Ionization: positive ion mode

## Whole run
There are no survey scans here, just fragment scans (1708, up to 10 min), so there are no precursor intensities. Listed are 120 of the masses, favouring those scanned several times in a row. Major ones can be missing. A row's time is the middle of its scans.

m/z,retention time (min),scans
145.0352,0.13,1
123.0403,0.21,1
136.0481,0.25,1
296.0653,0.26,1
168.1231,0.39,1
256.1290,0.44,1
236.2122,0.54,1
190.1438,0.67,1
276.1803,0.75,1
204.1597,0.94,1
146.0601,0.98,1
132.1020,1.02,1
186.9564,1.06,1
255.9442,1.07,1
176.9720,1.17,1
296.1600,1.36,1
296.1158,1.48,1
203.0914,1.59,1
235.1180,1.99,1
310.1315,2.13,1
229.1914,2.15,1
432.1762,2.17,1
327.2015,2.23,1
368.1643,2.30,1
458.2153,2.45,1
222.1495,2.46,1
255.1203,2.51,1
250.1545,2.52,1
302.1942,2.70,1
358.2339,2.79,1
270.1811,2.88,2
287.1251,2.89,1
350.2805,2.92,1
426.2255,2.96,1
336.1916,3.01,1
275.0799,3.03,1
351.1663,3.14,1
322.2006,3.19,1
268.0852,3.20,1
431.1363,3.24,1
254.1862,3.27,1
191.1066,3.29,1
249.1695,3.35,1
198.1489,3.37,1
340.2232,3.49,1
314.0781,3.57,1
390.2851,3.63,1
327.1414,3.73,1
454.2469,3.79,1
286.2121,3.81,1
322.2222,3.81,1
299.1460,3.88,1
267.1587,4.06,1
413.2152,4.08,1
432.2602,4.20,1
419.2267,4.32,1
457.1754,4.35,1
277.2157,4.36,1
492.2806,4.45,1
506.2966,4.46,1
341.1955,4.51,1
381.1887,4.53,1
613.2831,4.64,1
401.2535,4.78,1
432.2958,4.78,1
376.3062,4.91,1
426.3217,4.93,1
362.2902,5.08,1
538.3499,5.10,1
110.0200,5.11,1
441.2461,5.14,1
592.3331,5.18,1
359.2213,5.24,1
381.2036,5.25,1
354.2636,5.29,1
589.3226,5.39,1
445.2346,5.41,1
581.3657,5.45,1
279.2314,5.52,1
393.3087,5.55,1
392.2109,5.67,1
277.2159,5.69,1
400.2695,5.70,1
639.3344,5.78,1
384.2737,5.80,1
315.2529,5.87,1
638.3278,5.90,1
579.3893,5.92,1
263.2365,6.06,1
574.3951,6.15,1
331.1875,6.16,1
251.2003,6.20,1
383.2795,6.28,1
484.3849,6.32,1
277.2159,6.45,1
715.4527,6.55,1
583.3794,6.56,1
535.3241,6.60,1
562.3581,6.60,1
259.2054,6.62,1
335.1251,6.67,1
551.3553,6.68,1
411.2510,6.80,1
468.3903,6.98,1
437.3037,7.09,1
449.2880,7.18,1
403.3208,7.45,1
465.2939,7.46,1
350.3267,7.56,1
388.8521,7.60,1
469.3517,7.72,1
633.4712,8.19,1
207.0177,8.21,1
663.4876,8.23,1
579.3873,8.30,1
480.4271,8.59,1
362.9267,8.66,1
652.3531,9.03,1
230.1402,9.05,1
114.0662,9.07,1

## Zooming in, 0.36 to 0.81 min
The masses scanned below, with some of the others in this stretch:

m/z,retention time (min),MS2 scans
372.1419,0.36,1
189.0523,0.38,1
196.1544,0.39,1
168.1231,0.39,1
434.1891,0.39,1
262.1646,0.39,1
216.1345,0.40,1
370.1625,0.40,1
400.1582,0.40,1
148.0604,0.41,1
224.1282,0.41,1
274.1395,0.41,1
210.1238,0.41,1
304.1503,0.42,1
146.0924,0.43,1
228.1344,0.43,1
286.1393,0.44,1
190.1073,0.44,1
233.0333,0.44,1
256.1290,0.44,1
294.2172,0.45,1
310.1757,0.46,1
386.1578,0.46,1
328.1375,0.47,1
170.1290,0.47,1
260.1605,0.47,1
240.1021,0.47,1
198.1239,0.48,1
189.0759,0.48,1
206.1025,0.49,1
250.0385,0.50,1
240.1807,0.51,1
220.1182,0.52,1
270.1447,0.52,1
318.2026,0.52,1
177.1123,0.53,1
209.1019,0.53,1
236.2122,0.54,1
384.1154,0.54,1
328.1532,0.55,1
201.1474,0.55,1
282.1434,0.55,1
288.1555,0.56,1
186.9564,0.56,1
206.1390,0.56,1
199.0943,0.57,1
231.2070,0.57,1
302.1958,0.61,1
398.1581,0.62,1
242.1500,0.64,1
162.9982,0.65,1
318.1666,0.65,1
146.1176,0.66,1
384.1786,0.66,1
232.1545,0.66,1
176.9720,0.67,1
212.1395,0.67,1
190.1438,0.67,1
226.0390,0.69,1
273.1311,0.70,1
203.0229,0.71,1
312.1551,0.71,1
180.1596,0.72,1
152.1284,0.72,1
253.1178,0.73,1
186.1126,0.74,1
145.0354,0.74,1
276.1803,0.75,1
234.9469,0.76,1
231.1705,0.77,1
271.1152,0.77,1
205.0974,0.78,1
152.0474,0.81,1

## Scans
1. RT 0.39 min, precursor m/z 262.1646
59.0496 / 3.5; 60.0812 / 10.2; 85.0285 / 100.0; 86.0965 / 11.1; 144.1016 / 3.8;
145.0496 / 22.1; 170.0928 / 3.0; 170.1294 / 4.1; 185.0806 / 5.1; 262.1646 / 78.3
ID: acylcarnitine; CAR 5:0;O; C12H23NO5; [M+H]+.
Fragment ions: 60.0812 C3H10N+ | 85.0285 C4H5O2+ (loss of C8H19NO3) | 86.0965 C5H12N+ (loss of C7H12O5) | 145.0496 C6H9O4+ (loss of C6H15NO) | 185.0806 C9H13O4+ | 262.1646 precursor

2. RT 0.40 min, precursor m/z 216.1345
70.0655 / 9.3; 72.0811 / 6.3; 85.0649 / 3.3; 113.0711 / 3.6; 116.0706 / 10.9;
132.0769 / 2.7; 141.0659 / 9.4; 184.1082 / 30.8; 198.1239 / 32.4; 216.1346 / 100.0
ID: Ion formula probably C9H18N3O3+. (p = 0.83).
Fragment ions: 70.0655 C4H8N+ (loss of C5H10N2O3) | 72.0811 C4H10N+ (loss of C5H8N2O3) | 85.0649 C5H9O+ (loss of C4H9N3O2) | 113.0711 C5H9N2O+ (loss of C4H9NO2) | 116.0706 C5H10NO2+ (loss of C4H8N2O) | 132.0769 C4H10N3O2+ (loss of C5H8O) | 141.0659 C6H9N2O2+ (loss of C3H9NO) | 184.1082 C8H14N3O2+ (loss of CH4O) | 198.1239 C9H16N3O2+ (loss of H2O) | 216.1346 precursor

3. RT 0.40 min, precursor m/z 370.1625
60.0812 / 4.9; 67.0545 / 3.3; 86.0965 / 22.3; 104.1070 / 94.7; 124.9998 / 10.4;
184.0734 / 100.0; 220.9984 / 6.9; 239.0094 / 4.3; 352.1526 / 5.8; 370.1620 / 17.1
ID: A weak lead: LPC 6:1;O, C14H28NO8P, [M+H]+. (p = 0.86).
Fragment ions: 60.0812 C3H10N+ | 86.0965 C5H12N+ | 104.1070 C5H14NO+ | 124.9998 C2H6O4P+ | 184.0734 C5H15NO4P+ (loss of C9H14O4) | 352.1526 C14H27NO7P+ (loss of H2O) | 370.1620 precursor

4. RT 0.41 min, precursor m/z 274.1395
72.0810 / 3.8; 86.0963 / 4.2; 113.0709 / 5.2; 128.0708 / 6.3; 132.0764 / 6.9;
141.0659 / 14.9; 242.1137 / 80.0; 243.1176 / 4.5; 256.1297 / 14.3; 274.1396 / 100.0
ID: C11H20N3O5+; most likely C11H19N3O5 as [M+H]+. No structure assigned. (p = 0.82).
Fragment ions: 72.0810 C4H10N+ | 86.0963 C5H12N+ (loss of C6H8N2O5) | 113.0709 C5H9N2O+ (loss of C6H11NO4) | 128.0708 C6H10NO2+ (loss of C5H10N2O3) | 132.0764 C4H10N3O2+ (loss of C7H10O3) | 141.0659 C6H9N2O2+ (loss of C5H11NO3) | 242.1137 C10H16N3O4+ (loss of CH4O) | 256.1297 C11H18N3O4+ (loss of H2O) | 274.1396 precursor

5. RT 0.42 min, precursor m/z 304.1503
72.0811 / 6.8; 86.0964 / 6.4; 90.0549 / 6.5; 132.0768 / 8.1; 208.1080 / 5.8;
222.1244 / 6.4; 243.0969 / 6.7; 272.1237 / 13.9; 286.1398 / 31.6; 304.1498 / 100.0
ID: Ion formula probably C12H22N3O6+. (p = 0.86).
Fragment ions: 72.0811 C4H10N+ | 86.0964 C5H12N+ | 90.0549 C3H8NO2+ | 132.0768 C4H10N3O2+ (loss of C8H12O4) | 208.1080 C10H14N3O2+ | 222.1244 C11H16N3O2+ | 243.0969 C10H15N2O5+ (loss of C2H7NO) | 272.1237 C11H18N3O5+ (loss of CH4O) | 286.1398 C12H20N3O5+ (loss of H2O) | 304.1498 precursor
Ranked candidates for C12H21N3O6 [M+H]+: 1,3,5-tris(2-hydroxypropyl)-1,3,5-triazinane-2,4,6-trione, CC(O)Cn1c(=O)n(CC(C)O)c(=O)n(CC(C)O)c1=O (0.32) | none of these (0.68)

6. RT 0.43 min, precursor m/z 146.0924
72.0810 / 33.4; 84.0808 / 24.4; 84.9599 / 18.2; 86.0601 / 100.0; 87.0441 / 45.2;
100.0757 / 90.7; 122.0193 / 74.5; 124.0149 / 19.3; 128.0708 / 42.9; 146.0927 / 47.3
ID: C5H12N3O2+; most likely C5H11N3O2 as [M+H]+. No structure assigned.

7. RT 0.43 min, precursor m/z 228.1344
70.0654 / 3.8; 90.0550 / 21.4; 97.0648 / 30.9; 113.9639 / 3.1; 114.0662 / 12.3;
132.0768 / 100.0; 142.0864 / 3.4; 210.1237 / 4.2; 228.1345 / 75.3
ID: Ion formula probably C10H18N3O3+. (p = 0.74).
Fragment ions: 90.0550 C3H8NO2+ (loss of C7H10N2O) | 97.0648 C6H9O+ (loss of C4H9N3O2) | 114.0662 C4H8N3O+ (loss of C6H10O2) | 132.0768 C4H10N3O2+ (loss of C6H8O) | 210.1237 C10H16N3O2+ (loss of H2O) | 228.1345 precursor

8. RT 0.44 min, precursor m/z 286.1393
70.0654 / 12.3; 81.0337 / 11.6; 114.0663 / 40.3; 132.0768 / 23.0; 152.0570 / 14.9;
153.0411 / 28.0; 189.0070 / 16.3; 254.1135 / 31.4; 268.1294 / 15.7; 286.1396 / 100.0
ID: Ion formula probably C12H20N3O5+. (p = 0.55).
Fragment ions: 70.0654 C4H8N+ | 81.0337 C5H5O+ | 114.0663 C4H8N3O+ (loss of C8H12O4) | 132.0768 C4H10N3O2+ (loss of C8H10O3) | 254.1135 C11H16N3O4+ (loss of CH4O) | 268.1294 C12H18N3O4+ (loss of H2O) | 286.1396 precursor
Ranked candidates for C12H19N3O5 [M+H]+: HC Blue 2, O=[N+]([O-])c1cc(N(CCO)CCO)ccc1NCCO (0.45) | none of these (0.55)

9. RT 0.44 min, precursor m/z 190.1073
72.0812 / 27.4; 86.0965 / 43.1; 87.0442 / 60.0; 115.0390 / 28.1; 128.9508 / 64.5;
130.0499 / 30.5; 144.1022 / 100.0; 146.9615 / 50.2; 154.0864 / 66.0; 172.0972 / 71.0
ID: Ion formula C8H16NO4+; adduct and structure open. (p = 0.99).
Fragment ions: 72.0812 C4H10N+ (loss of C4H6O4) | 86.0965 C5H12N+ (loss of C3H4O4) | 87.0442 C4H7O2+ (loss of C4H9NO2) | 115.0390 C5H7O3+ (loss of C3H9NO) | 130.0499 C5H8NO3+ (loss of C3H8O) | 144.1022 C7H14NO2+ (loss of CH2O2) | 154.0864 C8H12NO2+ (loss of 2 H2O) | 172.0972 C8H14NO3+ (loss of H2O)

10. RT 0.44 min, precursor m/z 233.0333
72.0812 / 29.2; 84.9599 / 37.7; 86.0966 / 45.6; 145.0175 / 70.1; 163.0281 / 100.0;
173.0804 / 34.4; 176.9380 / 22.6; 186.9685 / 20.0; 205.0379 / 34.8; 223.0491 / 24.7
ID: Precursor loses CO to 205.0379.

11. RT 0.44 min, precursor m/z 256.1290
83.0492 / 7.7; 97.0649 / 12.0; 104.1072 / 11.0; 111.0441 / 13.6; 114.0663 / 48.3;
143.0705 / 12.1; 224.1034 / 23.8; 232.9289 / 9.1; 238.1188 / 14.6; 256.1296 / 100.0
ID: Ion formula C11H18N3O4+; adduct and structure open. (p = 0.91).
Fragment ions: 83.0492 C5H7O+ (loss of C6H11N3O3) | 97.0649 C6H9O+ (loss of C5H9N3O3) | 104.1072 C5H14NO+ (loss of C6H4N2O3) | 111.0441 C6H7O2+ (loss of C5H11N3O2) | 114.0663 C4H8N3O+ (loss of C7H10O3) | 143.0705 C7H11O3+ (loss of C4H7N3O) | 224.1034 C10H14N3O3+ (loss of CH4O) | 238.1188 C11H16N3O3+ (loss of H2O) | 256.1296 precursor

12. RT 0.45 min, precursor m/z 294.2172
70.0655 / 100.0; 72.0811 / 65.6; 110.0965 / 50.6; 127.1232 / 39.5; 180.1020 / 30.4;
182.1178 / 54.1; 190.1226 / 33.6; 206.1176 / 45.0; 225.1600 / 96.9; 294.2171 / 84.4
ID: Ion formula probably C16H28N3O2+. (p = 0.77).
Fragment ions: 70.0655 C4H8N+ | 72.0811 C4H10N+ | 110.0965 C7H12N+ (loss of C9H16N2O2) | 127.1232 C7H15N2+ (loss of C9H13NO2) | 180.1020 C10H14NO2+ (loss of C6H14N2) | 182.1178 C10H16NO2+ (loss of C6H12N2) | 190.1226 C12H16NO+ (loss of C4H12N2O) | 206.1176 C12H16NO2+ (loss of C4H12N2) | 225.1600 C12H21N2O2+ (loss of C4H7N) | 294.2171 precursor

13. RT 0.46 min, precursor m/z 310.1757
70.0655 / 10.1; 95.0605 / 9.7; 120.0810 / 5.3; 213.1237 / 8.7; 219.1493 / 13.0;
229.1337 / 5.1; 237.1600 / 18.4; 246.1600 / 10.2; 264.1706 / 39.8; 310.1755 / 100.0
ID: C15H24N3O4+; most likely C15H23N3O4 as [M+H]+. No structure assigned. (p = 0.89). Class: Carboxylic acids and derivatives.
Fragment ions: 70.0655 C4H8N+ | 95.0605 C5H7N2+ | 120.0810 C8H10N+ (loss of C7H14N2O4) | 213.1237 C10H17N2O3+ (loss of C5H7NO) | 219.1493 C13H19N2O+ (loss of C2H5NO3) | 229.1337 C14H17N2O+ | 237.1600 C13H21N2O2+ (loss of C2H3NO2) | 246.1600 C14H20N3O+ (loss of CH2O2 + H2O) | 264.1706 C14H22N3O2+ (loss of CH2O2) | 310.1755 precursor
Ranked candidates for C15H23N3O4 [M+H]+: O=C(O)CCCCCCCC1NC(C(=O)O)Cc2[nH]cnc21 (in silico) (0.13) | NC(Cc1nc[nH]c1CC=CCCCCCC(=O)O)C(=O)O (in silico) (0.03) | none of these (0.84)

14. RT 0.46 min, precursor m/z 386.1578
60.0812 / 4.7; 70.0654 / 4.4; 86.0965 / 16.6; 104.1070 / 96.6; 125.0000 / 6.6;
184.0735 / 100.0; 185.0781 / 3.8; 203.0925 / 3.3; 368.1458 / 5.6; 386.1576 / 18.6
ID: A weak lead: LPC 6:1;O2, C14H28NO9P, [M+H]+. (p = 0.59).
Fragment ions: 60.0812 C3H10N+ | 70.0654 C4H8N+ | 86.0965 C5H12N+ | 104.1070 C5H14NO+ | 125.0000 C2H6O4P+ | 184.0735 C5H15NO4P+ | 368.1458 C14H27NO8P+ (loss of H2O) | 386.1576 precursor

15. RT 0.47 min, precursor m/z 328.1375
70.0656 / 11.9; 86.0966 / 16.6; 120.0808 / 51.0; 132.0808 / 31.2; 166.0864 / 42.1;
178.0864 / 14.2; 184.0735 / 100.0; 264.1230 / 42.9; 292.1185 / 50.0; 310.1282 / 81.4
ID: Precursor loses H2O to 310.1282, CH2O2 + H2O to 264.1230. Ranked ion formulas (unconfirmed): C15H22NO7+ 0.81. Top candidate: [M+H]+ of C15H21NO7. Under C15H22NO7+: fragments: 310.1282 C15H20NO6+, 292.1185 C15H18NO5+, 264.1230 C14H18NO4+, 178.0864 C10H12NO2+, 166.0864 C9H12NO2+, 132.0808 C9H10N+, 120.0808 C8H10N+, 86.0966 C5H12N+, 70.0656 C4H8N+.

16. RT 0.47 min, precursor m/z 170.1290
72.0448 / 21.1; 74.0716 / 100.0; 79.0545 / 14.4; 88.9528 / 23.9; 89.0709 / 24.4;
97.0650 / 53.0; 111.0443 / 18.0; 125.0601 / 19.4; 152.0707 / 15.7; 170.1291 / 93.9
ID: Ion formula probably C8H16N3O+. (p = 0.55).
Fragment ions: 72.0448 C3H6NO+ (loss of C5H10N2) | 79.0545 C6H7+ (loss of C2H9N3O) | 89.0709 C3H9N2O+ (loss of C5H7N) | 97.0650 C6H9O+ (loss of C2H7N3) | 170.1291 precursor

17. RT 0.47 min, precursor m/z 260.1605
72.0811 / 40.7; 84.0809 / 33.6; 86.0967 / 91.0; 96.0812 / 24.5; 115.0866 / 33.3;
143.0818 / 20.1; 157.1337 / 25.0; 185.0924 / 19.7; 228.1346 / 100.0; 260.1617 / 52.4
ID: C11H22N3O4+; most likely C11H21N3O4 as [M+H]+. No structure assigned. (p = 0.76). Class: Carboxylic acids and derivatives.
Fragment ions: 72.0811 C4H10N+ (loss of C7H12N2O4) | 84.0809 C5H10N+ (loss of C6H12N2O4) | 86.0967 C5H12N+ (loss of C6H10N2O4) | 96.0812 C6H10N+ (loss of C5H12N2O4) | 115.0866 C5H11N2O+ (loss of C6H11NO3) | 143.0818 C6H11N2O2+ (loss of C5H11NO2) | 157.1337 C8H17N2O+ (loss of C3H5NO3) | 185.0924 C8H13N2O3+ (loss of C3H9NO) | 228.1346 C10H18N3O3+ (loss of CH4O) | 260.1617 precursor
Ranked candidates for C11H21N3O4 [M+H]+: CCCC(NC(=O)C(C)NC(=O)CNC)C(=O)O (0.07) | Ala-Leu-Gly, CC(C)CC(NC(=O)C(C)N)C(=O)NCC(=O)O (0.04) | Ala-Ala-Val, CC(N)C(=O)NC(C)C(=O)NC(C(=O)O)C(C)C (0.03) | none of these (0.86)

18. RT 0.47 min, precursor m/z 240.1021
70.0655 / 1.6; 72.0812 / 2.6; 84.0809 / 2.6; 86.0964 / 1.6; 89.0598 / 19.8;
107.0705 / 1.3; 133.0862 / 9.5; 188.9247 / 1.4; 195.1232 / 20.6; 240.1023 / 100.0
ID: Fragments with one fitting formula: 133.0862 C6H13O3+, 107.0705 C4H11O3+, 89.0598 C4H9O2+, 86.0964 C5H12N+, 84.0809 C5H10N+, 72.0812 C4H10N+, 70.0655 C4H8N+.

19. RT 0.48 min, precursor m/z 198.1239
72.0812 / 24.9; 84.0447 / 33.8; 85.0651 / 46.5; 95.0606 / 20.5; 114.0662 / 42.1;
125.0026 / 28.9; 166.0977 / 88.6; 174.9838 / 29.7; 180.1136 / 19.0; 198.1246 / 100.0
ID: C9H16N3O2+; most likely C9H15N3O2 as [M+H]+. No structure assigned. (p = 0.82).
Fragment ions: 72.0812 C4H10N+ (loss of C5H6N2O2) | 84.0447 C4H6NO+ (loss of C5H10N2O) | 85.0651 C5H9O+ (loss of C4H7N3O) | 95.0606 C5H7N2+ (loss of C4H9NO2) | 114.0662 C4H8N3O+ (loss of C5H8O) | 166.0977 C8H12N3O+ (loss of CH4O) | 180.1136 C9H14N3O+ (loss of H2O) | 198.1246 precursor

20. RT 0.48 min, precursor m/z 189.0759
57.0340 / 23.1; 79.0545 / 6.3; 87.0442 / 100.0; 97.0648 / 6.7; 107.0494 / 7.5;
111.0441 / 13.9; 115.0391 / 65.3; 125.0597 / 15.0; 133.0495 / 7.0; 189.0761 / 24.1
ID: Ion formula C8H13O5+; adduct and structure open. (p = 0.99).
Fragment ions: 57.0340 C3H5O+ (loss of C5H8O4) | 79.0545 C6H7+ (loss of C2H6O5) | 87.0442 C4H7O2+ (loss of C4H6O3) | 97.0648 C6H9O+ (loss of C2H4O4) | 107.0494 C7H7O+ | 111.0441 C6H7O2+ (loss of C2H6O3) | 115.0391 C5H7O3+ (loss of C3H6O2) | 125.0597 C7H9O2+ (loss of CH2O2 + H2O) | 133.0495 C5H9O4+ (loss of C3H4O) | 189.0761 precursor

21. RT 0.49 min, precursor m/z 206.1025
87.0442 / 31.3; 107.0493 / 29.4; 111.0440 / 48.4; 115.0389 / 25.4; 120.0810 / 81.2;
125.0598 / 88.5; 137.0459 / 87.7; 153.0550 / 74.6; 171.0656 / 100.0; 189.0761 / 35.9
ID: C8H16NO5+; most likely C8H12O5 as [M+NH4]+. No structure assigned. (p = 0.96).
Fragment ions: 87.0442 C4H7O2+ (loss of C4H9NO3) | 107.0493 C7H7O+ | 111.0440 C6H7O2+ | 115.0389 C5H7O3+ (loss of C3H9NO2) | 125.0598 C7H9O2+ | 153.0550 C8H9O3+ (loss of 2 H2O + NH3) | 171.0656 C8H11O4+ (loss of H2O + NH3) | 189.0761 C8H13O5+ (loss of NH3)

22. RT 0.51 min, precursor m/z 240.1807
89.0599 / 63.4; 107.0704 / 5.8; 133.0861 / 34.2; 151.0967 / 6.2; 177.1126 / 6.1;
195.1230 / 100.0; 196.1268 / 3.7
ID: C10H26NO5+; most likely C10H22O5 as [M+NH4]+. No structure assigned. (p = 0.96).
Fragment ions: 89.0599 C4H9O2+ | 107.0704 C4H11O3+ (loss of C6H15NO2) | 151.0967 C6H15O4+ (loss of C4H11NO) | 177.1126 C8H17O4+ | 195.1230 C8H19O5+ (loss of C2H7N)
Ranked candidates for C10H22O5 [M+NH4]+: 3,6,9,12-Tetraoxatetradecan-1-ol, CCOCCOCCOCCOCCO (0.51) | none of these (0.49)

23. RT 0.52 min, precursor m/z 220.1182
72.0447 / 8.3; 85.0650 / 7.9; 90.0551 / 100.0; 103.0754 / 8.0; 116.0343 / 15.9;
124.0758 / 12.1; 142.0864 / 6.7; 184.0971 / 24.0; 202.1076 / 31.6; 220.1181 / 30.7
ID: [M+H]+, C9H17NO5, CC(C)(CO)C(O)C(=O)NCCC(=O)O, pantothenic acid [level 2] Regioisomers cannot be ruled out by MS2.
Fragment ions: 72.0447 C3H6NO+ (loss of C6H12O4) | 85.0650 C5H9O+ (loss of C4H9NO4) | 90.0551 C3H8NO2+ (loss of C6H10O3) | 103.0754 C5H11O2+ (loss of C4H7NO3) | 116.0343 C4H6NO3+ (loss of C5H12O2) | 124.0758 C7H10NO+ | 142.0864 C7H12NO2+ (loss of C2H6O3) | 184.0971 C9H14NO3+ (loss of 2 H2O) | 202.1076 C9H16NO4+ (loss of H2O) | 220.1181 precursor

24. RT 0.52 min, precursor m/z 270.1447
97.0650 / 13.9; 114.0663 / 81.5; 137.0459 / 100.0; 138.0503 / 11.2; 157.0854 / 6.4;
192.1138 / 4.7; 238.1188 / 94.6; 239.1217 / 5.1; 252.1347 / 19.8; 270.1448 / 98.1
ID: C12H20N3O4+; most likely C12H19N3O4 as [M+H]+. No structure assigned. (p = 0.85).
Fragment ions: 97.0650 C6H9O+ (loss of C6H11N3O3) | 114.0663 C4H8N3O+ (loss of C8H12O3) | 157.0854 C8H13O3+ (loss of C4H7N3O) | 192.1138 C10H14N3O+ (loss of C2H6O3) | 238.1188 C11H16N3O3+ (loss of CH4O) | 252.1347 C12H18N3O3+ (loss of H2O) | 270.1448 precursor

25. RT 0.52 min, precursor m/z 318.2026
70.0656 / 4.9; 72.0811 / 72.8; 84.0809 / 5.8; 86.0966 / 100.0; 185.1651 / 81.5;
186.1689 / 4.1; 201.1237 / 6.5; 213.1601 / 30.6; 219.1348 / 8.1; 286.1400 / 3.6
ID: C14H28N3O5+; most likely C14H27N3O5 as [M+H]+. No structure assigned. (p = 0.99).
Fragment ions: 70.0656 C4H8N+ | 72.0811 C4H10N+ | 84.0809 C5H10N+ | 86.0966 C5H12N+ | 185.1651 C10H21N2O+ (loss of C4H7NO4) | 201.1237 C9H17N2O3+ (loss of C5H11NO2) | 213.1601 C11H21N2O2+ (loss of C3H7NO3) | 219.1348 C9H19N2O4+ (loss of C5H9NO)
Ranked candidates for C14H27N3O5 [M+H]+: Val-Ile-Ser, CCC(C)C(NC(=O)C(N)C(C)C)C(=O)NC(CO)C(=O)O (0.13) | Val-Leu-Ser, CC(C)CC(NC(=O)C(N)C(C)C)C(=O)NC(CO)C(=O)O (0.06) | Ile-Val-Ser, CCC(C)C(N)C(=O)NC(C(=O)NC(CO)C(=O)O)C(C)C (0.06) | Leu-Val-Ser, CC(C)CC(N)C(=O)NC(C(=O)NC(CO)C(=O)O)C(C)C (0.03) | none of these (0.72)

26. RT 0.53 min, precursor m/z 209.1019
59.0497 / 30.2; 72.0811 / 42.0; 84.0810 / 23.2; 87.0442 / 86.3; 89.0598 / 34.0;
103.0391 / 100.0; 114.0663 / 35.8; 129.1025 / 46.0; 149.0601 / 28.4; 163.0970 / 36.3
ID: Precursor loses CH2O2 to 163.0970. Fragments with one fitting formula: 129.1025 C6H13N2O+, 103.0391 C4H7O3+, 89.0598 C4H9O2+, 87.0442 C4H7O2+, 84.0810 C5H10N+, 72.0811 C4H10N+, 59.0497 C3H7O+.

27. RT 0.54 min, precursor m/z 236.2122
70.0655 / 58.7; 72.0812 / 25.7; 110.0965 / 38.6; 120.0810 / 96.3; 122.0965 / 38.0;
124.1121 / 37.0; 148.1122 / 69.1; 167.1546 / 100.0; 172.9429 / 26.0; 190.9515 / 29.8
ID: Ion formula probably C14H26N3+. (p = 0.56).
Fragment ions: 70.0655 C4H8N+ (loss of C10H18N2) | 72.0812 C4H10N+ (loss of C10H16N2) | 110.0965 C7H12N+ (loss of C7H14N2) | 120.0810 C8H10N+ (loss of C6H16N2) | 122.0965 C8H12N+ (loss of C6H14N2) | 124.1121 C8H14N+ (loss of C6H12N2) | 148.1122 C10H14N+ (loss of C4H12N2) | 167.1546 C10H19N2+ (loss of C4H7N)
Ranked candidates for C14H25N3 [M+H]+: C=C=CCNCCCNCCCNCC=C=C (0.39) | none of these (0.61)

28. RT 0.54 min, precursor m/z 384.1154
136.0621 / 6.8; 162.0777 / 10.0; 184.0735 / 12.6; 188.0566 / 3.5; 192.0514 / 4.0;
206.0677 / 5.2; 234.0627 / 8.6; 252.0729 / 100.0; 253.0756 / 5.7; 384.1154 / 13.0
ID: [M+H]+, C14H17N5O8, O=C(O)CC(Nc1ncnc2c1ncn2C1OC(CO)C(O)C1O)C(=O)O, S-N6-succinyladenosine [level 2].
Fragment ions: 136.0621 C5H6N5+ protonated adenine | 162.0777 C7H8N5+ | 188.0566 C8H6N5O+ (loss of C6H12O7) | 206.0677 C8H8N5O2+ (loss of C6H10O6) | 234.0627 C9H8N5O3+ (loss of C5H10O5) | 252.0729 C9H10N5O4+ (loss of C5H8O4) | 384.1154 precursor

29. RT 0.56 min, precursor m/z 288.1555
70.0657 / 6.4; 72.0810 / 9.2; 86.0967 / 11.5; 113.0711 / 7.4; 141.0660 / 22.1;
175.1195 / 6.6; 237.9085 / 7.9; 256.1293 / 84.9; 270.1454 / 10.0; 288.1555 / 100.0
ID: C12H22N3O5+; most likely C12H21N3O5 as [M+H]+. No structure assigned. (p = 0.81).
Fragment ions: 70.0657 C4H8N+ | 72.0810 C4H10N+ | 86.0967 C5H12N+ | 113.0711 C5H9N2O+ (loss of C7H13NO4) | 141.0660 C6H9N2O2+ (loss of C6H13NO3) | 256.1293 C11H18N3O4+ (loss of CH4O) | 270.1454 C12H20N3O4+ (loss of H2O) | 288.1555 precursor
Ranked candidates for C12H21N3O5 [M+H]+: COCCN(CCO)C(=O)CN1C(=O)NC(C)(C)C1=O (0.07) | COCC(CO)NC(=O)CCN1C(=O)NC(C)(C)C1=O (0.05) | COCC(CCO)NC(=O)CN1C(=O)NC(C)(C)C1=O (0.05) | COCC(O)CCNC(=O)CN1C(=O)NC(C)(C)C1=O (0.04) | none of these (0.79)

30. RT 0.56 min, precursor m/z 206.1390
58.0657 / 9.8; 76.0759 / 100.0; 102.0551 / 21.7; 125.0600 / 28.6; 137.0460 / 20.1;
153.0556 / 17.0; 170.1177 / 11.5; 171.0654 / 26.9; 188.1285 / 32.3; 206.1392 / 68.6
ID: Tentative: Dexpanthenol (C9H19NO4, [M+H]+), CC(C)(CO)C(O)C(=O)NCCCO, or a close isomer.
Fragment ions: 58.0657 C3H8N+ (loss of C6H12O4) | 76.0759 C3H10NO+ (loss of C6H10O3) | 102.0551 C4H8NO2+ (loss of C5H12O2) | 170.1177 C9H16NO2+ (loss of 2 H2O) | 188.1285 C9H18NO3+ (loss of H2O) | 206.1392 precursor

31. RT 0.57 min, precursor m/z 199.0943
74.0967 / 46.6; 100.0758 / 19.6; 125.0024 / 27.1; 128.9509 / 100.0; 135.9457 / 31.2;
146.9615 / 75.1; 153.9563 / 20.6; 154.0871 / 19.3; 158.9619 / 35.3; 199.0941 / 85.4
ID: Fragments with one fitting formula: 154.0871 C8H12NO2+.

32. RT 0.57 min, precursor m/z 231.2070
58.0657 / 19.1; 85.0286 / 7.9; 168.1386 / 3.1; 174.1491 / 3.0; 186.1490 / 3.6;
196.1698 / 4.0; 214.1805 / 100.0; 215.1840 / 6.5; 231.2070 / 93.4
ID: C12H27N2O2+; most likely C12H26N2O2 as [M+H]+. No structure assigned. (p = 0.97).
Fragment ions: 58.0657 C3H8N+ (loss of C9H19NO2) | 85.0286 C4H5O2+ | 196.1698 C12H22NO+ (loss of H2O + NH3) | 214.1805 C12H24NO2+ (loss of NH3) | 231.2070 precursor
Ranked candidates for C12H26N2O2 [M+H]+: NCCCNCCCCCCCCC(=O)O (in silico) (0.20) | none of these (0.80)

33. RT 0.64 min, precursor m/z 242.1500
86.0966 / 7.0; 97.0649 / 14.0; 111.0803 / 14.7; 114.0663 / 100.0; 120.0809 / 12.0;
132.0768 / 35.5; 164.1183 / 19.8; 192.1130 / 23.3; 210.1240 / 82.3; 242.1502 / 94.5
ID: C11H20N3O3+; most likely C11H19N3O3 as [M+H]+. No structure assigned. (p = 0.73).
Fragment ions: 86.0966 C5H12N+ (loss of C6H8N2O3) | 97.0649 C6H9O+ (loss of C5H11N3O2) | 111.0803 C7H11O+ (loss of C4H9N3O2) | 114.0663 C4H8N3O+ (loss of C7H12O2) | 120.0809 C8H10N+ (loss of C3H10N2O3) | 132.0768 C4H10N3O2+ (loss of C7H10O) | 164.1183 C9H14N3+ (loss of C2H6O3) | 192.1130 C10H14N3O+ | 210.1240 C10H16N3O2+ (loss of CH4O) | 242.1502 precursor

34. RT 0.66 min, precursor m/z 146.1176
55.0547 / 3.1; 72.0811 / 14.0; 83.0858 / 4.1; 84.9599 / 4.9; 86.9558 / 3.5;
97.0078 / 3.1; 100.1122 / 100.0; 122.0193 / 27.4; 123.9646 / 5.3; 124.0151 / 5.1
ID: Ion formula C7H16NO2+; adduct and structure open. (p = 1.00). Class: Carboxylic acids and derivatives.
Fragment ions: 72.0811 C4H10N+ (loss of C3H6O2) | 83.0858 C6H11+ (loss of CH5NO2) | 100.1122 C6H14N+ (loss of CH2O2)

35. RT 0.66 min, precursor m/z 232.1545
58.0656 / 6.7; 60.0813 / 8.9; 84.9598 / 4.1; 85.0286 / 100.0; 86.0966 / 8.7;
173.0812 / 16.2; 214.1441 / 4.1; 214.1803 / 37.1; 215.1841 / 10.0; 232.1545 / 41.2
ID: [M+H]+ of CAR 4:0, C11H21NO4 (rule-based lipid annotation). The spectrum gives chain length, not branching or attachment site.
Fragment ions: 58.0656 C3H8N+ (loss of C8H14O4) | 60.0813 C3H10N+ (loss of C8H12O4) | 85.0286 C4H5O2+ (loss of C7H17NO2) | 86.0966 C5H12N+ (loss of C6H10O4) | 173.0812 C8H13O4+ (loss of C3H9N) | 214.1441 C11H20NO3+ (loss of H2O) | 232.1545 precursor

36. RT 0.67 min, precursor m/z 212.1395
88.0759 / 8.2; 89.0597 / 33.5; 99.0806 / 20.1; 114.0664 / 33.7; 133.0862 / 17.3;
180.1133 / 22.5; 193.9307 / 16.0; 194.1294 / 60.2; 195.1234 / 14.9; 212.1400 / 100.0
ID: Ion formula probably C10H18N3O2+. (p = 0.74).
Fragment ions: 88.0759 C4H10NO+ (loss of C6H8N2O) | 99.0806 C6H11O+ (loss of C4H7N3O) | 114.0664 C4H8N3O+ (loss of C6H10O) | 180.1133 C9H14N3O+ (loss of CH4O) | 194.1294 C10H16N3O+ (loss of H2O) | 212.1400 precursor

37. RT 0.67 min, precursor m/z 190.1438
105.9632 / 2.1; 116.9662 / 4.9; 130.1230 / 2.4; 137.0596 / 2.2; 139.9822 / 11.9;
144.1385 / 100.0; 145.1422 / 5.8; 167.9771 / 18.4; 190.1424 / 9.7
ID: C9H20NO3+; most likely C9H19NO3 as [M+H]+. No structure assigned. (p = 0.99).
Fragment ions: 144.1385 C8H18NO+ (loss of CH2O2) | 190.1424 precursor
Ranked candidates for C9H19NO3 [M+H]+: CCC(C)C(NC(C)CO)C(=O)O (0.10) | CC(C)CC(NC(C)CO)C(=O)O (0.04) | none of these (0.86)

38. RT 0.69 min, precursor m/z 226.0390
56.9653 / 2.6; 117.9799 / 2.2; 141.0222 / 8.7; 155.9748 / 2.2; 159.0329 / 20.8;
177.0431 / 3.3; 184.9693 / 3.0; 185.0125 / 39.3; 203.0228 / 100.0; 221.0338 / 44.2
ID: Likely calcium adduct ion: CaC8H12NO4+. (p = 0.88)

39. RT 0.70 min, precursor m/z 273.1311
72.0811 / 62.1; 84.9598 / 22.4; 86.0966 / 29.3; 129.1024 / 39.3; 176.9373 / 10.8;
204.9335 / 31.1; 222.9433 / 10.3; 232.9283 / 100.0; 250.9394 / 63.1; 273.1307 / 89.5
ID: Reads as inorganic or metal-containing ion. (p = 0.80)

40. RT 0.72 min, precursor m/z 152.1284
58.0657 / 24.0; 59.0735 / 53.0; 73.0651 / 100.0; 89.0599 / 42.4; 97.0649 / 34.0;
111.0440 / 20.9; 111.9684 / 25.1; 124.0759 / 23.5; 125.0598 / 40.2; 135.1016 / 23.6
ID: Ion formula C6H18NO3+; adduct and structure open. (p = 1.00). Class: Organooxygen compounds.
Fragment ions: 73.0651 C4H9O+ | 89.0599 C4H9O2+ | 135.1016 C6H15O3+ (loss of NH3)

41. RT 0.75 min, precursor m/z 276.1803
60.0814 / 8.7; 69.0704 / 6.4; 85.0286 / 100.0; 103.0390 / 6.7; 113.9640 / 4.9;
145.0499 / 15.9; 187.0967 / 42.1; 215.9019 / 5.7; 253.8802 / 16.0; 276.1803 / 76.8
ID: Lipid: CAR 6:0;O (C13H25NO5, [M+H]+). Only the carbons, unsaturation and extra oxygens of the chain are known.
Fragment ions: 60.0814 C3H10N+ | 69.0704 C5H9+ | 85.0286 C4H5O2+ (loss of C9H21NO3) | 103.0390 C4H7O3+ (loss of C9H19NO2) | 145.0499 C6H9O4+ (loss of C7H17NO) | 187.0967 C9H15O4+ (loss of C4H11NO) | 276.1803 precursor

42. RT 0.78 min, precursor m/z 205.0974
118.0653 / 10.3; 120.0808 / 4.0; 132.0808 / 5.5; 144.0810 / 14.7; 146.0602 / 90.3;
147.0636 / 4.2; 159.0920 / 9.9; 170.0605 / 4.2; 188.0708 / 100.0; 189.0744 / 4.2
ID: C11H12N2O2, seen as [M+H]+. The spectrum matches Tryptophan, c12ccccc1[nH]cc2CC(N)C(=O)O (MSI level 2). Alternative with the same formula: O=C(O)CNCc1c[nH]c2ccccc12.
Fragment ions: 118.0653 C8H8N+ (loss of C3H5NO2) | 132.0808 C9H10N+ (loss of C2H3NO2) | 144.0810 C10H10N+ (loss of CH3NO2) | 146.0602 C9H8NO+ (loss of C2H5NO) | 159.0920 C10H11N2+ (loss of CH2O2) | 170.0605 C11H8NO+ (loss of H2O + NH3) | 188.0708 C11H10NO2+ (loss of NH3)

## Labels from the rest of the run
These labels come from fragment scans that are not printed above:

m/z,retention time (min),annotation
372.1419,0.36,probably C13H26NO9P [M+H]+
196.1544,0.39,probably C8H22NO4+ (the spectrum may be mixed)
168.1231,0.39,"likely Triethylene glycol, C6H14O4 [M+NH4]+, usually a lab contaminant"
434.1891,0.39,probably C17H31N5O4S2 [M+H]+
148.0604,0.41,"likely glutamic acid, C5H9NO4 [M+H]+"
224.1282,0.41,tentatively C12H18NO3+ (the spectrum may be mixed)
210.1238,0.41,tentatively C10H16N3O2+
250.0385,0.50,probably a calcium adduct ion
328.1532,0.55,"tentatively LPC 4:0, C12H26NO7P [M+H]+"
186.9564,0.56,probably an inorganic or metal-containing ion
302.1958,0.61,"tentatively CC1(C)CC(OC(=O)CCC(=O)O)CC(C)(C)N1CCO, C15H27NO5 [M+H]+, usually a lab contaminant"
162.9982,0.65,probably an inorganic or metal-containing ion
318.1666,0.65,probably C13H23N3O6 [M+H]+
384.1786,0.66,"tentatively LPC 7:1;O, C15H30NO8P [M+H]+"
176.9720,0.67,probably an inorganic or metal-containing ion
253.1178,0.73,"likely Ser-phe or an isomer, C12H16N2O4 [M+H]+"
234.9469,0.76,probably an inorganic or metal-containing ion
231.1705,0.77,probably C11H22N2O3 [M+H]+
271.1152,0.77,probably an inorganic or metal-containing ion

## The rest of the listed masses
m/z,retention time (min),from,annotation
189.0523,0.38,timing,"probably [M+K]+ of the molecule that gives 168.1231 (likely Triethylene glycol), usually a lab contaminant"
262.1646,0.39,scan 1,"CAR 5:0;O, C12H23NO5 [M+H]+"
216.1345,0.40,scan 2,tentatively C9H18N3O3+
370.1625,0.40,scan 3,"tentatively LPC 6:1;O, C14H28NO8P [M+H]+"
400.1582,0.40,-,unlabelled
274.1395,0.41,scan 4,probably C11H19N3O5 [M+H]+
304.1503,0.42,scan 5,tentatively C12H22N3O6+
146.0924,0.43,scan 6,probably C5H11N3O2 [M+H]+
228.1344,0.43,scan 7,tentatively C10H18N3O3+
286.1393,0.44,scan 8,tentatively C12H20N3O5+
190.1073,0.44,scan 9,C8H16NO4+
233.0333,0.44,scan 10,unlabelled
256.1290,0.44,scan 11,C11H18N3O4+
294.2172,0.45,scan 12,tentatively C16H28N3O2+
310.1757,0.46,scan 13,probably C15H23N3O4 [M+H]+
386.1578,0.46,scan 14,"tentatively LPC 6:1;O2, C14H28NO9P [M+H]+"
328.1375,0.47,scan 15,unlabelled
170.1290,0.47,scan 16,tentatively C8H16N3O+
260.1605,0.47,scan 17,probably C11H21N3O4 [M+H]+
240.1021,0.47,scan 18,unlabelled
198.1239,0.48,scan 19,probably C9H15N3O2 [M+H]+
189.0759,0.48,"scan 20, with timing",probably [M+H]+ of the molecule that gives 206.1025 (C8H12O5)
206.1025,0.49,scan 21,probably C8H12O5 [M+NH4]+
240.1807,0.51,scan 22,probably C10H22O5 [M+NH4]+
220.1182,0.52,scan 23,"putatively pantothenic acid, C9H17NO5 [M+H]+"
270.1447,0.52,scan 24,probably C12H19N3O4 [M+H]+
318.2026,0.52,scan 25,probably C14H27N3O5 [M+H]+
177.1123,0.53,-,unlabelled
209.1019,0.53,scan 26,unlabelled
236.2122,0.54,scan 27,tentatively C14H26N3+
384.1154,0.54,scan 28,"putatively S-N6-succinyladenosine, C14H17N5O8 [M+H]+"
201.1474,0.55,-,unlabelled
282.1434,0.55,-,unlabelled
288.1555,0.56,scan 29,probably C12H21N3O5 [M+H]+
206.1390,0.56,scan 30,"tentatively Dexpanthenol or an isomer, C9H19NO4 [M+H]+"
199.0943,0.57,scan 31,unlabelled
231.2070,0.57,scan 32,probably C12H26N2O2 [M+H]+
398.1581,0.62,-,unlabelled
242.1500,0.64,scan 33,probably C11H19N3O3 [M+H]+
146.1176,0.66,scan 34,C7H16NO2+
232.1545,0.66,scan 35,"CAR 4:0, C11H21NO4 [M+H]+"
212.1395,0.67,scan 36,tentatively C10H18N3O2+
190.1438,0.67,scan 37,probably C9H19NO3 [M+H]+
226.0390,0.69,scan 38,probably a calcium adduct ion
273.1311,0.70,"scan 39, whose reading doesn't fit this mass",unlabelled
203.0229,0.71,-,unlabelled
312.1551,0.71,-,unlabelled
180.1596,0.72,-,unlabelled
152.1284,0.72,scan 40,C6H18NO3+
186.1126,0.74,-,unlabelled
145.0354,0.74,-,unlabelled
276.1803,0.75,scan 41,"CAR 6:0;O, C13H25NO5 [M+H]+"
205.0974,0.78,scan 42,"putatively Tryptophan or an isomer, C11H12N2O2 [M+H]+"
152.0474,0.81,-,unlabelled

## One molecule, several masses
- At 0.39 min, 2 masses probably come from one molecule, likely Triethylene glycol (C6H14O4), usually a lab contaminant: 168.1231 [M+NH4]+ and 189.0523 [M+K]+.
- At 0.49 min, 2 masses probably come from one molecule, C8H12O5: 206.1025 [M+NH4]+ and 189.0759 [M+H]+.